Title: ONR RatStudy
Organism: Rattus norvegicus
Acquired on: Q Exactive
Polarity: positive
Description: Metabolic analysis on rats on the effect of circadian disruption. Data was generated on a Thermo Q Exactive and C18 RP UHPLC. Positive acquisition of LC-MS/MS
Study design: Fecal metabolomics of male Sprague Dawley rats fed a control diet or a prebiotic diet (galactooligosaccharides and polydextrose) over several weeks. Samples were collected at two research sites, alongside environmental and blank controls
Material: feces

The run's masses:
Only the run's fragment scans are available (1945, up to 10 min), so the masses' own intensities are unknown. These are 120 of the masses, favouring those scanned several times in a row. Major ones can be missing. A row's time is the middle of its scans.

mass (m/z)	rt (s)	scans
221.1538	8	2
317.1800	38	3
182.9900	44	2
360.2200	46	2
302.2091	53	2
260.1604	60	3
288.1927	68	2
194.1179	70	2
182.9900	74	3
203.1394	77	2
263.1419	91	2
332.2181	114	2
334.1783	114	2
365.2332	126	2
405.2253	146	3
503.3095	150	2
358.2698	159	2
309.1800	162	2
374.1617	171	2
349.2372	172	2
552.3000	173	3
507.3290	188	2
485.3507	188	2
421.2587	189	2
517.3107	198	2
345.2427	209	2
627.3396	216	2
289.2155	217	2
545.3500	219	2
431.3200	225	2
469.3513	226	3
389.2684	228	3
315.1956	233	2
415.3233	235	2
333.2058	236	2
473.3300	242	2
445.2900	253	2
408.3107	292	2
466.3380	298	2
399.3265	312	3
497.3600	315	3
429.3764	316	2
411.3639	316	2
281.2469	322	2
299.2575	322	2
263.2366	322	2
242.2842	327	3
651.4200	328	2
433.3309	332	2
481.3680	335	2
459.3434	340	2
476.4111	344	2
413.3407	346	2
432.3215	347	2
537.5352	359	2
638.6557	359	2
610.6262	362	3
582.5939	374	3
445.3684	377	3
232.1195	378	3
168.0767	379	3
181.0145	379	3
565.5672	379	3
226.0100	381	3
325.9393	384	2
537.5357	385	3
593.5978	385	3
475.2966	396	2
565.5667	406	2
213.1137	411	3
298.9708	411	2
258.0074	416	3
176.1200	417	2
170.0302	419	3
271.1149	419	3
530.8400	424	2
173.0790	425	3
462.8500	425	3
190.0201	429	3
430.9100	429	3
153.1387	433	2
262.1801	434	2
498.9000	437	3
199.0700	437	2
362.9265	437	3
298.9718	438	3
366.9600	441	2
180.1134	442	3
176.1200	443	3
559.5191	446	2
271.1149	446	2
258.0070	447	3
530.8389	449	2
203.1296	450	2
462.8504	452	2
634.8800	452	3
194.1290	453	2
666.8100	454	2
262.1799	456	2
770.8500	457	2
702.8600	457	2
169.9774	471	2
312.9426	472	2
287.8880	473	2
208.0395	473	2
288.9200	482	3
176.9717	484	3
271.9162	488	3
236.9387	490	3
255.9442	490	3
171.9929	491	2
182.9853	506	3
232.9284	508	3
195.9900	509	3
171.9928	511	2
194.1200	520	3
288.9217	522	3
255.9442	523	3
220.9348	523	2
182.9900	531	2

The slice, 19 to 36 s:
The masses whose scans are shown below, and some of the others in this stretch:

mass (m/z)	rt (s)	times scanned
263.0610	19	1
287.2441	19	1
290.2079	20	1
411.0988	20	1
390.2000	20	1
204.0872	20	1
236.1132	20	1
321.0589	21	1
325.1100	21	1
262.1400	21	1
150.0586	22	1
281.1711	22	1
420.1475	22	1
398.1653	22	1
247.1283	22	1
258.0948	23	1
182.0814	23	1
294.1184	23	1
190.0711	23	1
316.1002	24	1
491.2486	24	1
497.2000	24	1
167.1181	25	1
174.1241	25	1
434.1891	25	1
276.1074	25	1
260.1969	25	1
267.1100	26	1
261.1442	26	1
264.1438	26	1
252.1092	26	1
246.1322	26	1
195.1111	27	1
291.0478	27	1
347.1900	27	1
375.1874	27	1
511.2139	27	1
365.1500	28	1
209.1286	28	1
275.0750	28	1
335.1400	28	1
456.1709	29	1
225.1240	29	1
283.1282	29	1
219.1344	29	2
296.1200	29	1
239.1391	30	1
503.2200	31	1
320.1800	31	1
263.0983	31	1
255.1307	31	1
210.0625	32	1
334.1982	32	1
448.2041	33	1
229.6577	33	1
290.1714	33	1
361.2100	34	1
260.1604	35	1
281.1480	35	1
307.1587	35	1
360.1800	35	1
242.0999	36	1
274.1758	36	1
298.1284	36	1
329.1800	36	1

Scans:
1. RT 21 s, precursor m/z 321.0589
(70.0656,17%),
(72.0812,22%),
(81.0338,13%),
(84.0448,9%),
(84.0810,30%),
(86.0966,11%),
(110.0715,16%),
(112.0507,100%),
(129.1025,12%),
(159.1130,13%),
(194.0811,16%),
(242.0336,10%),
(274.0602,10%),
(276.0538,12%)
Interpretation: Low-mass fragments fit 86.0966 C5H12N+, 84.0810 C5H10N+, 84.0448 C4H6NO+, 72.0812 C4H10N+, 70.0656 C4H8N+. Candidate ion formulas, none certain: C9H14N4O7P+ 0.12.

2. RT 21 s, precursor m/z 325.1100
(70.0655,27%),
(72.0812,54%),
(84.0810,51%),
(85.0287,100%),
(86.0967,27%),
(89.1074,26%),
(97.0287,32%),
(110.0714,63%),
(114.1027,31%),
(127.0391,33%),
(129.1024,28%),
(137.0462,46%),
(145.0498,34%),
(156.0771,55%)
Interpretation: Low-mass fragments fit 89.1074 C4H13N2+, 86.0967 C5H12N+, 85.0287 C4H5O2+, 84.0810 C5H10N+, 72.0812 C4H10N+, 70.0655 C4H8N+.

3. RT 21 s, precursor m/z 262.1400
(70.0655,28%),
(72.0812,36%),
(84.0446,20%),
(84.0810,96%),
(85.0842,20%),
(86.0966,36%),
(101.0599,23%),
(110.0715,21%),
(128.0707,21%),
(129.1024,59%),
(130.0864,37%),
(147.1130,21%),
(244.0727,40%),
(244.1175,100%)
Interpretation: Best ion formula, uncertain: C10H20N3O5+. Likely class: Carboxylic acids and derivatives.
Fragment ions:
- m/z 147.1130 C6H15N2O2+ loss of C4H5NO3
- m/z 130.0864 C6H12NO2+ loss of C4H8N2O3
- m/z 129.1024 C6H13N2O+ loss of C4H7NO4
- m/z 128.0707 C6H10NO2+ loss of C4H10N2O3
- m/z 110.0715 C5H8N3+ loss of C5H12O5
- m/z 101.0599 C5H9O2+ loss of C5H11N3O3
- m/z 86.0966 C5H12N+ loss of C5H8N2O5
- m/z 84.0810 C5H10N+ loss of C5H10N2O5
- m/z 84.0446 C4H6NO+ loss of C6H14N2O4
- m/z 72.0812 C4H10N+ loss of C6H10N2O5
- m/z 70.0655 C4H8N+ loss of C6H12N2O5

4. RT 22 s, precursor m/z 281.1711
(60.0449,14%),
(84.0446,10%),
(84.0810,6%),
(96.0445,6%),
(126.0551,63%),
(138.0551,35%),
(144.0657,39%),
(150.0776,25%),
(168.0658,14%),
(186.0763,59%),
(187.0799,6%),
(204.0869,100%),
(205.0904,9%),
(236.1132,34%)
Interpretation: Best ion formula, uncertain: C11H25N2O6+.
Ranked candidates for C11H21NO6 [M+NH4]+:
- CC(=O)NC1C(OC(C)C)OC(CO)C(O)C1O: 23%
- CCCOC1OC(CO)C(O)C(O)C1NC(C)=O: 9%
- not listed: 68%
Fragment ions:
- m/z 236.1132 C9H18NO6+ loss of C2H7N
- m/z 204.0869 C8H14NO5+
- m/z 186.0763 C8H12NO4+
- m/z 168.0658 C8H10NO3+
- m/z 144.0657 C6H10NO3+
- m/z 138.0551 C7H8NO2+
- m/z 126.0551 C6H8NO2+
- m/z 96.0445 C5H6NO+
- m/z 84.0810 C5H10N+ loss of C6H15NO6
- m/z 84.0446 C4H6NO+
- m/z 60.0449 C2H6NO+

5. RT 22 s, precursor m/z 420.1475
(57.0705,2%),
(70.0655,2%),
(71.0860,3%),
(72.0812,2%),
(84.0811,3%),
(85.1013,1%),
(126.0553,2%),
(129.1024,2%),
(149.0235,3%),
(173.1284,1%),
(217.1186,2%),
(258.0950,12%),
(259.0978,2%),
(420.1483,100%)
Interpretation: [M+Na]+ of C15H27NO11; a weak lead is COC1OC(CO)C(OC2OC(CO)C(O)C(O)C2NC(C)=O)C(O)C1O or something close to it. Likely class: Organooxygen compounds. Another ion of the same compound would help confirm this.
Fragment ions:
- m/z 420.1483 C15H27NNaO11+ (precursor)
- m/z 258.0950 C9H17NNaO6+ loss of C6H10O5
- m/z 217.1186 C12H18NaO2+
- m/z 149.0235 C8H5O3+
- m/z 126.0553 C6H8NO2+
- m/z 85.1013 C6H13+
- m/z 84.0811 C5H10N+
- m/z 72.0812 C4H10N+
- m/z 71.0860 C5H11+
- m/z 70.0655 C4H8N+
- m/z 57.0705 C4H9+

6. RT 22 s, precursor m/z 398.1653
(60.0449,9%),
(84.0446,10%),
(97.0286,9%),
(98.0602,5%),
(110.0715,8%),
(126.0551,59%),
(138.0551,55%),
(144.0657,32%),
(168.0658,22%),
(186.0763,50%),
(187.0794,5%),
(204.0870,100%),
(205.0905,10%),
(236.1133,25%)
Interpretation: Elutes with scan 5, and the two masses fit one molecule, C15H27NO11, as [M+Na]+ there and [M+H]+ here. So this ion is probably C15H28NO11+.
Ranked candidates for C15H27NO11 [M+H]+:
- COC1OC(CO)C(O)C(OC2OC(CO)C(O)C(O)C2O)C1NC(C)=O: 16%
- beta-Galp-(1->4)-GlcpNAc-OMe, COC1OC(CO)C(OC2OC(CO)C(O)C(O)C2O)C(O)C1NC(C)=O: 8%
- not listed: 76%
Fragment ions:
- m/z 236.1133 C9H18NO6+ loss of C6H10O5
- m/z 204.0870 C8H14NO5+ loss of C7H14O6
- m/z 186.0763 C8H12NO4+
- m/z 168.0658 C8H10NO3+
- m/z 144.0657 C6H10NO3+
- m/z 138.0551 C7H8NO2+
- m/z 126.0551 C6H8NO2+
- m/z 98.0602 C5H8NO+
- m/z 97.0286 C5H5O2+
- m/z 84.0446 C4H6NO+
- m/z 60.0449 C2H6NO+

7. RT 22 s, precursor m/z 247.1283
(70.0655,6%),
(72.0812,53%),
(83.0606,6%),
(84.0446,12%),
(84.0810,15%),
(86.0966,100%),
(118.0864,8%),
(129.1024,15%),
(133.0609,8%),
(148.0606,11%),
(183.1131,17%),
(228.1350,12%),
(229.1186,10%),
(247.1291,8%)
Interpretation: C10H19N2O5+; most likely C10H18N2O5 as [M+H]+. No structure assigned. Likely class: Carboxylic acids and derivatives.
Ranked candidates for C10H18N2O5 [M+H]+:
- Ile-Asp, CCC(C)C(N)C(=O)NC(CC(=O)O)C(=O)O: 13%
- Leu-Asp, CC(C)CC(N)C(=O)NC(CC(=O)O)C(=O)O: 11%
- Asp-Ile, CCC(C)C(NC(=O)C(N)CC(=O)O)C(=O)O: 7%
- not listed: 69%
Fragment ions:
- m/z 247.1291 C10H19N2O5+ (precursor)
- m/z 229.1186 C10H17N2O4+ loss of H2O
- m/z 183.1131 C9H15N2O2+ loss of CH2O2 + H2O
- m/z 148.0606 C5H10NO4+ loss of C5H9NO
- m/z 133.0609 C4H9N2O3+ loss of C6H10O2
- m/z 129.1024 C6H13N2O+ loss of C4H6O4
- m/z 118.0864 C5H12NO2+ loss of C5H7NO3
- m/z 86.0966 C5H12N+ loss of C5H7NO5
- m/z 84.0810 C5H10N+ loss of C5H9NO5
- m/z 84.0446 C4H6NO+ loss of C6H13NO4
- m/z 83.0606 C4H7N2+ loss of C6H12O5
- m/z 72.0812 C4H10N+ loss of C6H9NO5
- m/z 70.0655 C4H8N+ loss of C6H11NO5

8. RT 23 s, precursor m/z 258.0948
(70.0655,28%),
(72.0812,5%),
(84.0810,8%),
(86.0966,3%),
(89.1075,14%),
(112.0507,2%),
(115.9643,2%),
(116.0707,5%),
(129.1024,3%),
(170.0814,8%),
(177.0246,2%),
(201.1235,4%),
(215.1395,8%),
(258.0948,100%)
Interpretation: [M+Na]+ of C9H17NO6; a weak lead is Methyl 2-acetamido-2-deoxy-glucopyranoside, COC1OC(CO)C(O)C(O)C1NC(C)=O or something close to it. Likely class: Organooxygen compounds. Another ion of the same compound would help confirm this.
Fragment ions:
- m/z 258.0948 C9H17NNaO6+ (precursor)
- m/z 170.0814 C8H12NO3+
- m/z 116.0707 C5H10NO2+ loss of C4H7NaO4
- m/z 86.0966 C5H12N+ loss of C4H5NaO6
- m/z 84.0810 C5H10N+ loss of C4H7NaO6
- m/z 72.0812 C4H10N+ loss of C5H7NaO6
- m/z 70.0655 C4H8N+ loss of C5H9NaO6

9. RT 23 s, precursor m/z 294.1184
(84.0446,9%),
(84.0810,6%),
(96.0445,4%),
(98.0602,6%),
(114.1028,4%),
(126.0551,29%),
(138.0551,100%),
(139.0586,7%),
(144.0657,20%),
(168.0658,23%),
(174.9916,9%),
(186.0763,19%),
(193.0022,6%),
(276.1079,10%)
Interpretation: [M+H]+, C11H19NO8, CC(=O)NC1C(O)OC(CO)C(O)C1OC(C)C(=O)O, N-Acetylmuramic Acid [level 2]. (Organic oxygen compounds / Organooxygen compounds).
Fragment ions:
- m/z 276.1079 C11H18NO7+ loss of H2O
- m/z 186.0763 C8H12NO4+ loss of C3H8O4
- m/z 168.0658 C8H10NO3+
- m/z 144.0657 C6H10NO3+ loss of C5H10O5
- m/z 138.0551 C7H8NO2+
- m/z 126.0551 C6H8NO2+ loss of C5H12O6
- m/z 98.0602 C5H8NO+ loss of C6H12O7
- m/z 96.0445 C5H6NO+ loss of C6H14O7
- m/z 84.0446 C4H6NO+

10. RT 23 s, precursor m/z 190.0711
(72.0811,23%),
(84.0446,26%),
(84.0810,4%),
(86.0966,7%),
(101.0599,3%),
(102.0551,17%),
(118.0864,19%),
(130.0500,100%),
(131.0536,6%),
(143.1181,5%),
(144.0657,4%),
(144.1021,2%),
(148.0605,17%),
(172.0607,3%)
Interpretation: N-acetyl-dl-glutamic acid, C7H11NO5, [M+H]+, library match (level 2). SMILES CC(=O)NC(CCC(=O)O)C(=O)O. Class: Carboxylic acids and derivatives.
Fragment ions:
- m/z 172.0607 C7H10NO4+ loss of H2O
- m/z 148.0605 C5H10NO4+ loss of C2H2O
- m/z 144.0657 C6H10NO3+ loss of CH2O2
- m/z 130.0500 C5H8NO3+ from *CC(NC(C)=O)C(=O)O
- m/z 118.0864 C5H12NO2+ loss of C2O3
- m/z 102.0551 C4H8NO2+ loss of C3H4O3
- m/z 101.0599 C5H9O2+ loss of C2H3NO3
- m/z 84.0810 C5H10N+ loss of C2H2O5
- m/z 84.0446 C4H6NO+ loss of C3H6O4
- m/z 72.0811 C4H10N+ loss of C3H2O5

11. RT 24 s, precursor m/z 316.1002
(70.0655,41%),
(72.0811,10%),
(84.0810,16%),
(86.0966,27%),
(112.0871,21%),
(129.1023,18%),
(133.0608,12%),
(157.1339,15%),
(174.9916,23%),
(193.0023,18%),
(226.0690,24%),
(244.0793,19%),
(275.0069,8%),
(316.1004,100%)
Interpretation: Elutes with scan 9, and the two masses fit one molecule, C11H19NO8, as [M+H]+ there and [M+Na]+ here. Tentatively N-Acetylmuramic Acid, CC(=O)NC1C(O)OC(CO)C(O)C1OC(C)C(=O)O (C11H19NO8, [M+Na]+). Likely class: Organooxygen compounds. Another ion of the same compound would help confirm this.
Fragment ions:
- m/z 316.1004 C11H19NNaO8+ (precursor)
- m/z 244.0793 C8H15NNaO6+ loss of C3H4O2
- m/z 226.0690 C8H13NNaO5+ loss of C3H6O3
- m/z 86.0966 C5H12N+
- m/z 84.0810 C5H10N+
- m/z 72.0811 C4H10N+
- m/z 70.0655 C4H8N+

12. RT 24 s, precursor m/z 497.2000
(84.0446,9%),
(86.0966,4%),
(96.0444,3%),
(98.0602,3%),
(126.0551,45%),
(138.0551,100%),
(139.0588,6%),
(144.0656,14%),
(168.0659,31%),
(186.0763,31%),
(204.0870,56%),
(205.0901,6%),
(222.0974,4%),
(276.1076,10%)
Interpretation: [M+H]+, C19H32N2O13, CC(=O)NC1C(OC2C(CO)OC(O)C(NC(C)=O)C2OC(C)C(=O)O)OC(CO)C(O)C1O, (NAG)(NAM)-None [level 2] A positional isomer or stereoisomer could give the same spectrum. Compound class: Organic oxygen compounds / Organooxygen compounds.
Fragment ions:
- m/z 276.1076 C11H18NO7+ from *C1C(CO)OC(O)C(NC(C)=O)C1OC(C)C(=O)O
- m/z 204.0870 C8H14NO5+ HexNAc oxonium
- m/z 186.0763 C8H12NO4+
- m/z 168.0659 C8H10NO3+
- m/z 144.0656 C6H10NO3+
- m/z 138.0551 C7H8NO2+
- m/z 126.0551 C6H8NO2+
- m/z 98.0602 C5H8NO+
- m/z 84.0446 C4H6NO+

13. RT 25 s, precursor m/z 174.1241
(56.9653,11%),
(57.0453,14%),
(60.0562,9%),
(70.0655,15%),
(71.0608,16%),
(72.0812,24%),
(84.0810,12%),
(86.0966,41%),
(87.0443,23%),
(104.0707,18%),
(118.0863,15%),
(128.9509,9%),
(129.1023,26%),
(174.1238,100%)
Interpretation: C7H16N3O2+; most likely C7H15N3O2 as [M+H]+. No structure assigned. Likely class: Carboxylic acids and derivatives.
Ranked candidates for C7H15N3O2 [M+H]+:
- CN=C(NC)NCCCC(=O)O (in silico): 12%
- not listed: 88%
Fragment ions:
- m/z 174.1238 C7H16N3O2+ (precursor)
- m/z 129.1023 C6H13N2O+ loss of CH3NO
- m/z 118.0863 C5H12NO2+ loss of C2H4N2
- m/z 104.0707 C4H10NO2+ loss of C3H6N2
- m/z 87.0443 C4H7O2+ loss of C3H9N3
- m/z 86.0966 C5H12N+ loss of C2H4N2O2
- m/z 84.0810 C5H10N+ loss of C2H6N2O2
- m/z 72.0812 C4H10N+ loss of C3H6N2O2
- m/z 71.0608 C3H7N2+ loss of C4H9NO2
- m/z 70.0655 C4H8N+ loss of C3H8N2O2
- m/z 57.0453 C2H5N2+ loss of C5H11NO2

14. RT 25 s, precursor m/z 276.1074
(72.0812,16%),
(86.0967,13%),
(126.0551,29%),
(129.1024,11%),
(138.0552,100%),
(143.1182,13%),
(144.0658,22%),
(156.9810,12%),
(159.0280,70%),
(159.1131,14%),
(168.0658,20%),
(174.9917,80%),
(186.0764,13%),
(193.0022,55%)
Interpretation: Appears at about the same time as scan 9, and the two masses fit one molecule, C11H19NO8, as [M+H]+ there and [M+H-H2O]+ here. Tentatively N-Acetylmuramic Acid, CC(=O)NC1C(O)OC(CO)C(O)C1OC(C)C(=O)O (C11H19NO8, [M+H-H2O]+). Likely class: Organooxygen compounds.
Ranked candidates:
- N-Acetylmuramic Acid, CC(=O)NC1C(O)OC(CO)C(O)C1OC(C)C(=O)O as [M+H-H2O]+: 66%
- CC(O)=NC1C2OCC(O2)C(O)C1OC(C)C(=O)O as [M+H]+: 17%
- not listed: 17%
Fragment ions:
- m/z 186.0764 C8H12NO4+ loss of C3H6O3
- m/z 168.0658 C8H10NO3+ loss of C3H8O4
- m/z 159.0280 C6H7O5+ loss of C5H11NO2
- m/z 144.0658 C6H10NO3+ loss of C5H8O4
- m/z 138.0552 C7H8NO2+ loss of C4H10O5
- m/z 126.0551 C6H8NO2+ loss of C5H10O5
- m/z 86.0967 C5H12N+ loss of C6H6O7
- m/z 72.0812 C4H10N+

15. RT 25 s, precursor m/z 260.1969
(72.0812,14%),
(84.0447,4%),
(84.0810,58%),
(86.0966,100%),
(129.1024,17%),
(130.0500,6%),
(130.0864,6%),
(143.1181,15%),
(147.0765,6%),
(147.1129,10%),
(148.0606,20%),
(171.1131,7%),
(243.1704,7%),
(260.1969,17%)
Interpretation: C12H26N3O3+; most likely C12H25N3O3 as [M+H]+. No structure assigned. Likely class: Carboxylic acids and derivatives.
Ranked candidates for C12H25N3O3 [M+H]+:
- isoleucyl-lysine, CCC(C)C(N)C(=O)NC(CCCCN)C(=O)O: 17%
- leucyllysine, CC(C)CC(N)C(=O)NC(CCCCN)C(=O)O: 10%
- H-Lys-Leu-OH, CC(C)CC(NC(=O)C(N)CCCCN)C(=O)O: 4%
- Lysyl-Isoleucine, CCC(C)C(NC(=O)C(N)CCCCN)C(=O)O: 4%
- not listed: 65%
Fragment ions:
- m/z 260.1969 C12H26N3O3+ (precursor)
- m/z 243.1704 C12H23N2O3+ loss of NH3
- m/z 171.1131 C8H15N2O2+ loss of C4H11NO
- m/z 147.1129 C6H15N2O2+ loss of C6H11NO
- m/z 147.0765 C5H11N2O3+ loss of C7H15N
- m/z 143.1181 C7H15N2O+ loss of C5H11NO2
- m/z 130.0864 C6H12NO2+ loss of C6H14N2O
- m/z 130.0500 C5H8NO3+ loss of C7H18N2
- m/z 129.1024 C6H13N2O+ loss of C6H13NO2
- m/z 86.0966 C5H12N+ loss of C7H14N2O3
- m/z 84.0810 C5H10N+ loss of C7H16N2O3
- m/z 84.0447 C4H6NO+ loss of C8H20N2O2
- m/z 72.0812 C4H10N+ loss of C8H16N2O3

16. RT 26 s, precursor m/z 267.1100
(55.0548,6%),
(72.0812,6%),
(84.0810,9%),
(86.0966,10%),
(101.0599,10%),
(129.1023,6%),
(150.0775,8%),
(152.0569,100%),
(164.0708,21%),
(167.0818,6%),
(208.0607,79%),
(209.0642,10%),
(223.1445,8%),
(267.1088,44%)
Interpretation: Best ion formula, uncertain: C11H15N4O4+. The call may need more than this one scan.
Ranked candidates for C11H14N4O4 [M+H]+:
- O=C1CCC(C(=O)NC(Cc2cnc[nH]2)C(=O)O)N1: 34%
- not listed: 66%
Fragment ions:
- m/z 267.1088 C11H15N4O4+ (precursor)
- m/z 208.0607 C10H10NO4+ loss of CH5N3
- m/z 167.0818 C8H11N2O2+ loss of C3H4N2O2
- m/z 164.0708 C9H10NO2+ loss of C2H5N3O2
- m/z 101.0599 C5H9O2+ loss of C6H6N4O2
- m/z 86.0966 C5H12N+ loss of C6H3N3O4
- m/z 84.0810 C5H10N+ loss of C6H5N3O4
- m/z 72.0812 C4H10N+ loss of C7H5N3O4
- m/z 55.0548 C4H7+

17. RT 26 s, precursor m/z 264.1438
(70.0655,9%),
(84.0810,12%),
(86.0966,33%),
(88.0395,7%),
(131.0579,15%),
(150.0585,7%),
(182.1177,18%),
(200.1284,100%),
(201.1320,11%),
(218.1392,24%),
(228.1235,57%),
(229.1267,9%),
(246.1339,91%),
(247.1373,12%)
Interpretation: C11H22NO6+; most likely C11H21NO6 as [M+H]+. No structure assigned. Likely class: Carboxylic acids and derivatives.
Ranked candidates for C11H21NO6 [M+H]+:
- CC(C)CC(NCC(=O)C(O)C(O)CO)C(=O)O: 19%
- CC(C)CC(NCC1(O)OCC(O)C1O)C(=O)O (in silico): 6%
- not listed: 75%
Fragment ions:
- m/z 246.1339 C11H20NO5+ loss of H2O
- m/z 228.1235 C11H18NO4+ loss of 2 H2O
- m/z 218.1392 C10H20NO4+ loss of CH2O2
- m/z 200.1284 C10H18NO3+ loss of CH2O2 + H2O
- m/z 182.1177 C10H16NO2+
- m/z 88.0395 C3H6NO2+ loss of C8H16O4
- m/z 86.0966 C5H12N+ loss of C6H10O6
- m/z 84.0810 C5H10N+ loss of C6H12O6
- m/z 70.0655 C4H8N+ loss of C7H14O6

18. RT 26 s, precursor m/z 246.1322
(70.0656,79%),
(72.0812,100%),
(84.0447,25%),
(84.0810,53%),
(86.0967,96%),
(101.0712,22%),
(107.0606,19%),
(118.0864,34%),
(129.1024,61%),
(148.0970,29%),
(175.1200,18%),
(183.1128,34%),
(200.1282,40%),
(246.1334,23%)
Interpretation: Appears at about the same time as scan 17, and together they fit one molecule, C11H21NO6, as [M+H]+ there and [M+H-H2O]+ here. So this ion is probably C11H20NO5+.
Fragment ions:
- m/z 246.1334 C11H20NO5+ (precursor)
- m/z 200.1282 C10H18NO3+ loss of CH2O2
- m/z 148.0970 C6H14NO3+ loss of C5H6O2
- m/z 118.0864 C5H12NO2+ loss of C6H8O3
- m/z 86.0967 C5H12N+ loss of C6H8O5
- m/z 84.0810 C5H10N+ loss of C6H10O5
- m/z 84.0447 C4H6NO+ loss of C7H14O4
- m/z 72.0812 C4H10N+ loss of C7H10O5
- m/z 70.0656 C4H8N+ loss of C7H12O5

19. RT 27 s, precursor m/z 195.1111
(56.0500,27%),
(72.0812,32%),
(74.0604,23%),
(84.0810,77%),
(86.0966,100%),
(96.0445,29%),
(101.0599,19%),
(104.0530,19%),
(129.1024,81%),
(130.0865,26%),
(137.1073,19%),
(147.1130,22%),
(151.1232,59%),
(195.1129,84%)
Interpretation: C10H15N2O2+; most likely C10H14N2O2 as [M+H]+. No structure assigned.
Fragment ions:
- m/z 195.1129 C10H15N2O2+ (precursor)
- m/z 151.1232 C9H15N2+ loss of CO2
- m/z 137.1073 C8H13N2+ loss of C2H2O2
- m/z 130.0865 C6H12NO2+ loss of C4H3N
- m/z 129.1024 C6H13N2O+ loss of C4H2O
- m/z 101.0599 C5H9O2+ loss of C5H6N2
- m/z 96.0445 C5H6NO+ loss of C5H9NO
- m/z 86.0966 C5H12N+ loss of C5H3NO2
- m/z 84.0810 C5H10N+ loss of C5H5NO2
- m/z 74.0604 C3H8NO+ loss of C7H7NO
- m/z 72.0812 C4H10N+ loss of C6H5NO2
- m/z 56.0500 C3H6N+ loss of C7H9NO2

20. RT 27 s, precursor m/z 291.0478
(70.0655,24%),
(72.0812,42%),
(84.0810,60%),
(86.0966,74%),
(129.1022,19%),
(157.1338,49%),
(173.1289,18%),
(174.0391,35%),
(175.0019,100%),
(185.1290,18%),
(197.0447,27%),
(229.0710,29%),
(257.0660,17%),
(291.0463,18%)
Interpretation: Low-mass fragments fit 86.0966 C5H12N+, 84.0810 C5H10N+, 72.0812 C4H10N+, 70.0655 C4H8N+.

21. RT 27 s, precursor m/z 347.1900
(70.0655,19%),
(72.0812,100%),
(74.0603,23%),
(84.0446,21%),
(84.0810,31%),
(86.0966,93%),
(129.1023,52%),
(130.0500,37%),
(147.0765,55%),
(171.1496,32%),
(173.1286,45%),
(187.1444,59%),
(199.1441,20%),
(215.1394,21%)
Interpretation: C14H27N4O6+; most likely C14H26N4O6 as [M+H]+. No structure assigned.
Fragment ions:
- m/z 215.1394 C10H19N2O3+ loss of C4H8N2O3
- m/z 199.1441 C10H19N2O2+ loss of C4H8N2O4
- m/z 187.1444 C9H19N2O2+ loss of C5H8N2O4
- m/z 173.1286 C8H17N2O2+ loss of C6H10N2O4
- m/z 171.1496 C9H19N2O+ loss of C5H8N2O5
- m/z 147.0765 C5H11N2O3+
- m/z 130.0500 C5H8NO3+
- m/z 129.1023 C6H13N2O+
- m/z 86.0966 C5H12N+
- m/z 84.0810 C5H10N+
- m/z 84.0446 C4H6NO+
- m/z 74.0603 C3H8NO+
- m/z 72.0812 C4H10N+
- m/z 70.0655 C4H8N+

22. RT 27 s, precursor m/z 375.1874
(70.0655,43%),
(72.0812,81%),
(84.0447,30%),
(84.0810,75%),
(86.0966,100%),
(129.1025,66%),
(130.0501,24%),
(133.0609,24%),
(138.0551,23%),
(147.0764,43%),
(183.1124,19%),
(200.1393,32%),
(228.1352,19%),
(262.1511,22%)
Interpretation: C15H27N4O7+; most likely C15H26N4O7 as [M+H]+. No structure assigned.
Fragment ions:
- m/z 228.1352 C10H18N3O3+ loss of C5H9NO4
- m/z 200.1393 C9H18N3O2+ loss of C6H9NO5
- m/z 183.1124 C9H15N2O2+ loss of C6H12N2O5
- m/z 147.0764 C5H11N2O3+
- m/z 138.0551 C7H8NO2+
- m/z 133.0609 C4H9N2O3+
- m/z 130.0501 C5H8NO3+
- m/z 129.1025 C6H13N2O+
- m/z 86.0966 C5H12N+
- m/z 84.0810 C5H10N+
- m/z 84.0447 C4H6NO+
- m/z 72.0812 C4H10N+
- m/z 70.0655 C4H8N+

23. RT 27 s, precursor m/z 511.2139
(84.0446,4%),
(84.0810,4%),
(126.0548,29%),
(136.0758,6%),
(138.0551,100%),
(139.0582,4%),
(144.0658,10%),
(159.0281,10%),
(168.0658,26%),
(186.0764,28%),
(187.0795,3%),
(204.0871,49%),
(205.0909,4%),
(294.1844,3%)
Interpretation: C20H35N2O13+; most likely C20H34N2O13 as [M+H]+. No structure assigned. Likely class: Organooxygen compounds.
Fragment ions:
- m/z 204.0871 C8H14NO5+
- m/z 186.0764 C8H12NO4+
- m/z 168.0658 C8H10NO3+
- m/z 159.0281 C6H7O5+
- m/z 144.0658 C6H10NO3+
- m/z 138.0551 C7H8NO2+
- m/z 136.0758 C8H10NO+
- m/z 126.0548 C6H8NO2+
- m/z 84.0446 C4H6NO+

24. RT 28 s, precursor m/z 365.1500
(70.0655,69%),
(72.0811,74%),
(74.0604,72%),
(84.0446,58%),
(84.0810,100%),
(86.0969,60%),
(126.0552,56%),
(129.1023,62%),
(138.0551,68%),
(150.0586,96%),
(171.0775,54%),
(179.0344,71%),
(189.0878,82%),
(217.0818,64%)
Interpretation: C13H25N4O6S+; most likely C13H24N4O6S as [M+H]+. No structure assigned. A better scan would help confirm this.
Ranked candidates for C13H24N4O6S [M+H]+:
- Asn-Thr-Met, CSCCC(NC(=O)C(NC(=O)C(N)CC(N)=O)C(C)O)C(=O)O: 39%
- not listed: 61%
Fragment ions:
- m/z 217.0818 C8H13N2O5+ loss of C5H12N2OS
- m/z 189.0878 C7H13N2O4+ loss of C6H12N2O2S
- m/z 171.0775 C7H11N2O3+ loss of C6H14N2O3S
- m/z 150.0586 C5H12NO2S+
- m/z 138.0551 C7H8NO2+
- m/z 129.1023 C6H13N2O+
- m/z 126.0552 C6H8NO2+
- m/z 86.0969 C5H12N+
- m/z 84.0810 C5H10N+
- m/z 84.0446 C4H6NO+
- m/z 74.0604 C3H8NO+
- m/z 72.0811 C4H10N+
- m/z 70.0655 C4H8N+

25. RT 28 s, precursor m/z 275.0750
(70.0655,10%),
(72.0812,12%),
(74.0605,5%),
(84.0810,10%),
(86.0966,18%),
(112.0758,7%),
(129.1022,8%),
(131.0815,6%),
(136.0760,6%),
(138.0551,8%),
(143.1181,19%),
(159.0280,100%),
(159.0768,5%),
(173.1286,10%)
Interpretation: Likely Deoxyinosine, O=c1[nH]cnc2c1ncn2C1CC(O)C(CO)O1 (C10H12N4O4, [M+Na]+). Likely class: Purine nucleosides.
Ranked candidates for C10H12N4O4 [M+Na]+:
- Deoxyinosine, O=c1[nH]cnc2c1ncn2C1CC(O)C(CO)O1: 72%
- not listed: 28%
Fragment ions:
- m/z 159.0768 C6H11N2O3+ loss of C4HN2NaO
- m/z 159.0280 C5H4N4NaO+ loss of C5H8O3
- m/z 138.0551 C7H8NO2+ loss of C3H4N3NaO2
- m/z 136.0760 C8H10NO+ loss of C2H2N3NaO3
- m/z 112.0758 C6H10NO+ loss of C4H2N3NaO3
- m/z 84.0810 C5H10N+ loss of C5H2N3NaO4
- m/z 74.0605 C3H8NO+
- m/z 72.0812 C4H10N+
- m/z 70.0655 C4H8N+

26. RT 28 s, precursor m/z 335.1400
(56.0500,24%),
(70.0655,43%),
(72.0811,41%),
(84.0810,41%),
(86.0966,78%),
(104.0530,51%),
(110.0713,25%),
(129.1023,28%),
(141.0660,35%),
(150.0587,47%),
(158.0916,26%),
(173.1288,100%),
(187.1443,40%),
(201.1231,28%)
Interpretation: Low-mass fragments fit 86.0966 C5H12N+, 84.0810 C5H10N+, 72.0811 C4H10N+, 70.0655 C4H8N+, 56.0500 C3H6N+.

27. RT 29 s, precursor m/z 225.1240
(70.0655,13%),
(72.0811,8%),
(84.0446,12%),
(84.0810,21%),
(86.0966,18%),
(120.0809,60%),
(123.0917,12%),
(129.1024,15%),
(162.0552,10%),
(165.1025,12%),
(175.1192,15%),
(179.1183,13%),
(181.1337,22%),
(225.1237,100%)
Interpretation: C11H17N2O3+; most likely C11H16N2O3 as [M+H]+. No structure assigned.
Fragment ions:
- m/z 225.1237 C11H17N2O3+ (precursor)
- m/z 181.1337 C10H17N2O+ loss of CO2
- m/z 179.1183 C10H15N2O+ loss of CH2O2
- m/z 165.1025 C9H13N2O+ loss of C2H4O2
- m/z 162.0552 C9H8NO2+
- m/z 129.1024 C6H13N2O+ loss of C5H4O2
- m/z 123.0917 C7H11N2+ loss of C4H6O3
- m/z 120.0809 C8H10N+ loss of C3H7NO3
- m/z 86.0966 C5H12N+ loss of C6H5NO3
- m/z 84.0810 C5H10N+ loss of C6H7NO3
- m/z 84.0446 C4H6NO+ loss of C7H11NO2
- m/z 72.0811 C4H10N+ loss of C7H7NO3
- m/z 70.0655 C4H8N+ loss of C7H9NO3

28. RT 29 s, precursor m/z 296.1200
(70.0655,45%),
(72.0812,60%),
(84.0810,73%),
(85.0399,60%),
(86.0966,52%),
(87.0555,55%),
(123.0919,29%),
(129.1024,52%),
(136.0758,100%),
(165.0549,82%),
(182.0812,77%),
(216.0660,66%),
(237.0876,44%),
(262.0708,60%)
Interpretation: Low-mass fragments fit 123.0919 C7H11N2+, 87.0555 C3H7N2O+, 86.0966 C5H12N+, 85.0399 C3H5N2O+, 84.0810 C5H10N+, 72.0812 C4H10N+, 70.0655 C4H8N+.

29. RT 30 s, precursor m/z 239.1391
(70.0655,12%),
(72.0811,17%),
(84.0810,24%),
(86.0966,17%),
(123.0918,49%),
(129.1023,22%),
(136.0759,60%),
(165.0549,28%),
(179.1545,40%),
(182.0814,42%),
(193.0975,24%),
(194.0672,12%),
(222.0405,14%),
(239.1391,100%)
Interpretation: C12H19N2O3+; most likely C12H18N2O3 as [M+H]+. No structure assigned.
Ranked candidates for C12H18N2O3 [M+H]+:
- NCCCNC(Cc1ccc(O)cc1)C(=O)O: 36%
- not listed: 64%
Fragment ions:
- m/z 239.1391 C12H19N2O3+ (precursor)
- m/z 193.0975 C10H13N2O2+ loss of C2H6O
- m/z 182.0814 C9H12NO3+ loss of C3H7N
- m/z 165.0549 C9H9O3+ loss of C3H10N2
- m/z 136.0759 C8H10NO+ loss of C4H9NO2
- m/z 129.1023 C6H13N2O+ loss of C6H6O2
- m/z 123.0918 C7H11N2+ loss of C5H8O3
- m/z 86.0966 C5H12N+ loss of C7H7NO3
- m/z 84.0810 C5H10N+ loss of C7H9NO3
- m/z 72.0811 C4H10N+ loss of C8H9NO3
- m/z 70.0655 C4H8N+ loss of C8H11NO3

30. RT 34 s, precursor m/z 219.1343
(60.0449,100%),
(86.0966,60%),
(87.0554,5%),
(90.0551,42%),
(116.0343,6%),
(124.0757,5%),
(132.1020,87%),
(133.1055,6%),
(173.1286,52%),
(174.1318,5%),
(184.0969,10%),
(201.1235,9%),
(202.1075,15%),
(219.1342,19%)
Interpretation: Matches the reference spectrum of Serylleucine. Formula C9H18N2O4, ion [M+H]+, structure CC(C)CC(NC(=O)C(N)CO)C(=O)O. Isomers are not excluded. Compound class: Organic acids and derivatives > Carboxylic acids and derivatives.
Fragment ions:
- m/z 219.1342 C9H19N2O4+ (precursor)
- m/z 202.1075 C9H16NO4+ loss of NH3
- m/z 201.1235 C9H17N2O3+ loss of H2O
- m/z 184.0969 C9H14NO3+ loss of H2O + NH3
- m/z 173.1286 C8H17N2O2+ loss of CH2O2
- m/z 132.1020 C6H14NO2+ loss of C3H5NO2
- m/z 90.0551 C3H8NO2+ loss of C6H11NO2
- m/z 87.0554 C3H7N2O+ loss of C6H12O3
- m/z 86.0966 C5H12N+ loss of C4H7NO4
- m/z 60.0449 C2H6NO+ loss of C7H13NO3

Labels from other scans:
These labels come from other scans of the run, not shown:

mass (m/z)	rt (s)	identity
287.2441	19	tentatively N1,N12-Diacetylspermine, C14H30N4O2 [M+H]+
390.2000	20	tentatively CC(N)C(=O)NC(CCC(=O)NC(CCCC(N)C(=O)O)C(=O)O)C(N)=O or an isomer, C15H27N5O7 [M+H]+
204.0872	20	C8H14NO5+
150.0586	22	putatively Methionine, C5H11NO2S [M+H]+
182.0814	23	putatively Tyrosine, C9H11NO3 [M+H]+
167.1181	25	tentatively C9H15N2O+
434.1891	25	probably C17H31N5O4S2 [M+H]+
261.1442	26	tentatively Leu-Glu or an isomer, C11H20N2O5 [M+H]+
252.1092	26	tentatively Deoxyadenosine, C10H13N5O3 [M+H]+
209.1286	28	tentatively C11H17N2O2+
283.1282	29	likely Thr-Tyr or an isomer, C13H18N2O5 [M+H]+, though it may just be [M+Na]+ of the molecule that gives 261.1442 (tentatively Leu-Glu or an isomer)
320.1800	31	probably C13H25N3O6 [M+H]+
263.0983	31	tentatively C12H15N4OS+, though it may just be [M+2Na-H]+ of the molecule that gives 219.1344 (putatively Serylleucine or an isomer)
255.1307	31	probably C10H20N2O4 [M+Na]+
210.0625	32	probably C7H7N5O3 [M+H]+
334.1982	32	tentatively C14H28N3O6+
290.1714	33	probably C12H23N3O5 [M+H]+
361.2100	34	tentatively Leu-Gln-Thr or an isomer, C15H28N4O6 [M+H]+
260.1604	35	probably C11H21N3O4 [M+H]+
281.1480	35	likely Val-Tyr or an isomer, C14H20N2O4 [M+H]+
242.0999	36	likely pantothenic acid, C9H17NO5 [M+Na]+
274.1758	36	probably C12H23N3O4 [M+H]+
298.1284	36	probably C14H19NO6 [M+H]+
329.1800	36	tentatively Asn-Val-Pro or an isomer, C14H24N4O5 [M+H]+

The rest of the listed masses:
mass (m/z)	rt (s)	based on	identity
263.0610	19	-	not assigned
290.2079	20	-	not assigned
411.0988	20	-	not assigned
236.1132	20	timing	probably [M+H]+ of the molecule that gives 258.0948 (tentatively Methyl 2-acetamido-2-deoxy-glucopyranoside or an isomer)
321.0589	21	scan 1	not assigned
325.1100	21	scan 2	not assigned
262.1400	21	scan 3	tentatively C10H20N3O5+
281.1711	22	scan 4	tentatively C11H25N2O6+
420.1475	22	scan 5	tentatively COC1OC(CO)C(OC2OC(CO)C(O)C(O)C2NC(C)=O)C(O)C1O or an isomer, C15H27NO11 [M+Na]+
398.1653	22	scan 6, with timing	probably [M+H]+ of the molecule that gives 420.1475 (C15H27NO11)
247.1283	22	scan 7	probably C10H18N2O5 [M+H]+
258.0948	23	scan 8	tentatively Methyl 2-acetamido-2-deoxy-glucopyranoside or an isomer, C9H17NO6 [M+Na]+
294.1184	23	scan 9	putatively N-Acetylmuramic Acid, C11H19NO8 [M+H]+
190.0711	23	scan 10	putatively N-acetyl-dl-glutamic acid, C7H11NO5 [M+H]+
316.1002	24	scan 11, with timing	probably [M+Na]+ of the molecule that gives 294.1184 (putatively N-Acetylmuramic Acid)
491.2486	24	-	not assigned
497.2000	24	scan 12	putatively (NAG)(NAM)-None, C19H32N2O13 [M+H]+
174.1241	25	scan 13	probably C7H15N3O2 [M+H]+
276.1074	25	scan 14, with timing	probably [M+H-H2O]+ of the molecule that gives 294.1184 (putatively N-Acetylmuramic Acid)
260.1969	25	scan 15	probably C12H25N3O3 [M+H]+
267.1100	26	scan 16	tentatively C11H15N4O4+
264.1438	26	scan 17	probably C11H21NO6 [M+H]+
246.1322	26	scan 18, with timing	probably [M+H-H2O]+ of the molecule that gives 264.1438 (C11H21NO6)
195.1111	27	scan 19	probably C10H14N2O2 [M+H]+
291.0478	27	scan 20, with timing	probably [M+K]+ of the molecule that gives 275.0750 (likely Deoxyinosine)
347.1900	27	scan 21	probably C14H26N4O6 [M+H]+
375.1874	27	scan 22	probably C15H26N4O7 [M+H]+
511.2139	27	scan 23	probably C20H34N2O13 [M+H]+
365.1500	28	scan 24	probably C13H24N4O6S [M+H]+
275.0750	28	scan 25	likely Deoxyinosine, C10H12N4O4 [M+Na]+
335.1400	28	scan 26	not assigned
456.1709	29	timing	probably [M+Na]+ of the molecule that gives 434.1891 (C17H31N5O4S2)
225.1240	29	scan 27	probably C11H16N2O3 [M+H]+
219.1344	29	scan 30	putatively Serylleucine or an isomer, C9H18N2O4 [M+H]+
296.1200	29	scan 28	not assigned
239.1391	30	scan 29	probably C12H18N2O3 [M+H]+
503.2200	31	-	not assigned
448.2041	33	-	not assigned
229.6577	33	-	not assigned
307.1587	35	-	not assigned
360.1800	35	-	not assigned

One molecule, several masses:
- At 22 s, 2 masses probably come from one molecule, tentatively COC1OC(CO)C(OC2OC(CO)C(O)C(O)C2NC(C)=O)C(O)C1O or an isomer (C15H27NO11): 420.1475 [M+Na]+ and 398.1653 [M+H]+.
- At 23 s, 2 masses probably come from one molecule, tentatively Methyl 2-acetamido-2-deoxy-glucopyranoside or an isomer (C9H17NO6): 258.0948 [M+Na]+ and 236.1132 [M+H]+.
- At 23 s, 3 masses probably come from one molecule, putatively N-Acetylmuramic Acid (C11H19NO8): 294.1184 [M+H]+, 316.1002 [M+Na]+ and 276.1074 [M+H-H2O]+.
- At 25 s, 2 masses probably come from one molecule, C17H31N5O4S2: 434.1891 [M+H]+ and 456.1709 [M+Na]+.
- At 26 s, 2 masses probably come from one molecule, C11H21NO6: 264.1438 [M+H]+ and 246.1322 [M+H-H2O]+.
- At 28 s, 2 masses probably come from one molecule, likely Deoxyinosine (C10H12N4O4): 275.0750 [M+Na]+ and 291.0478 [M+K]+.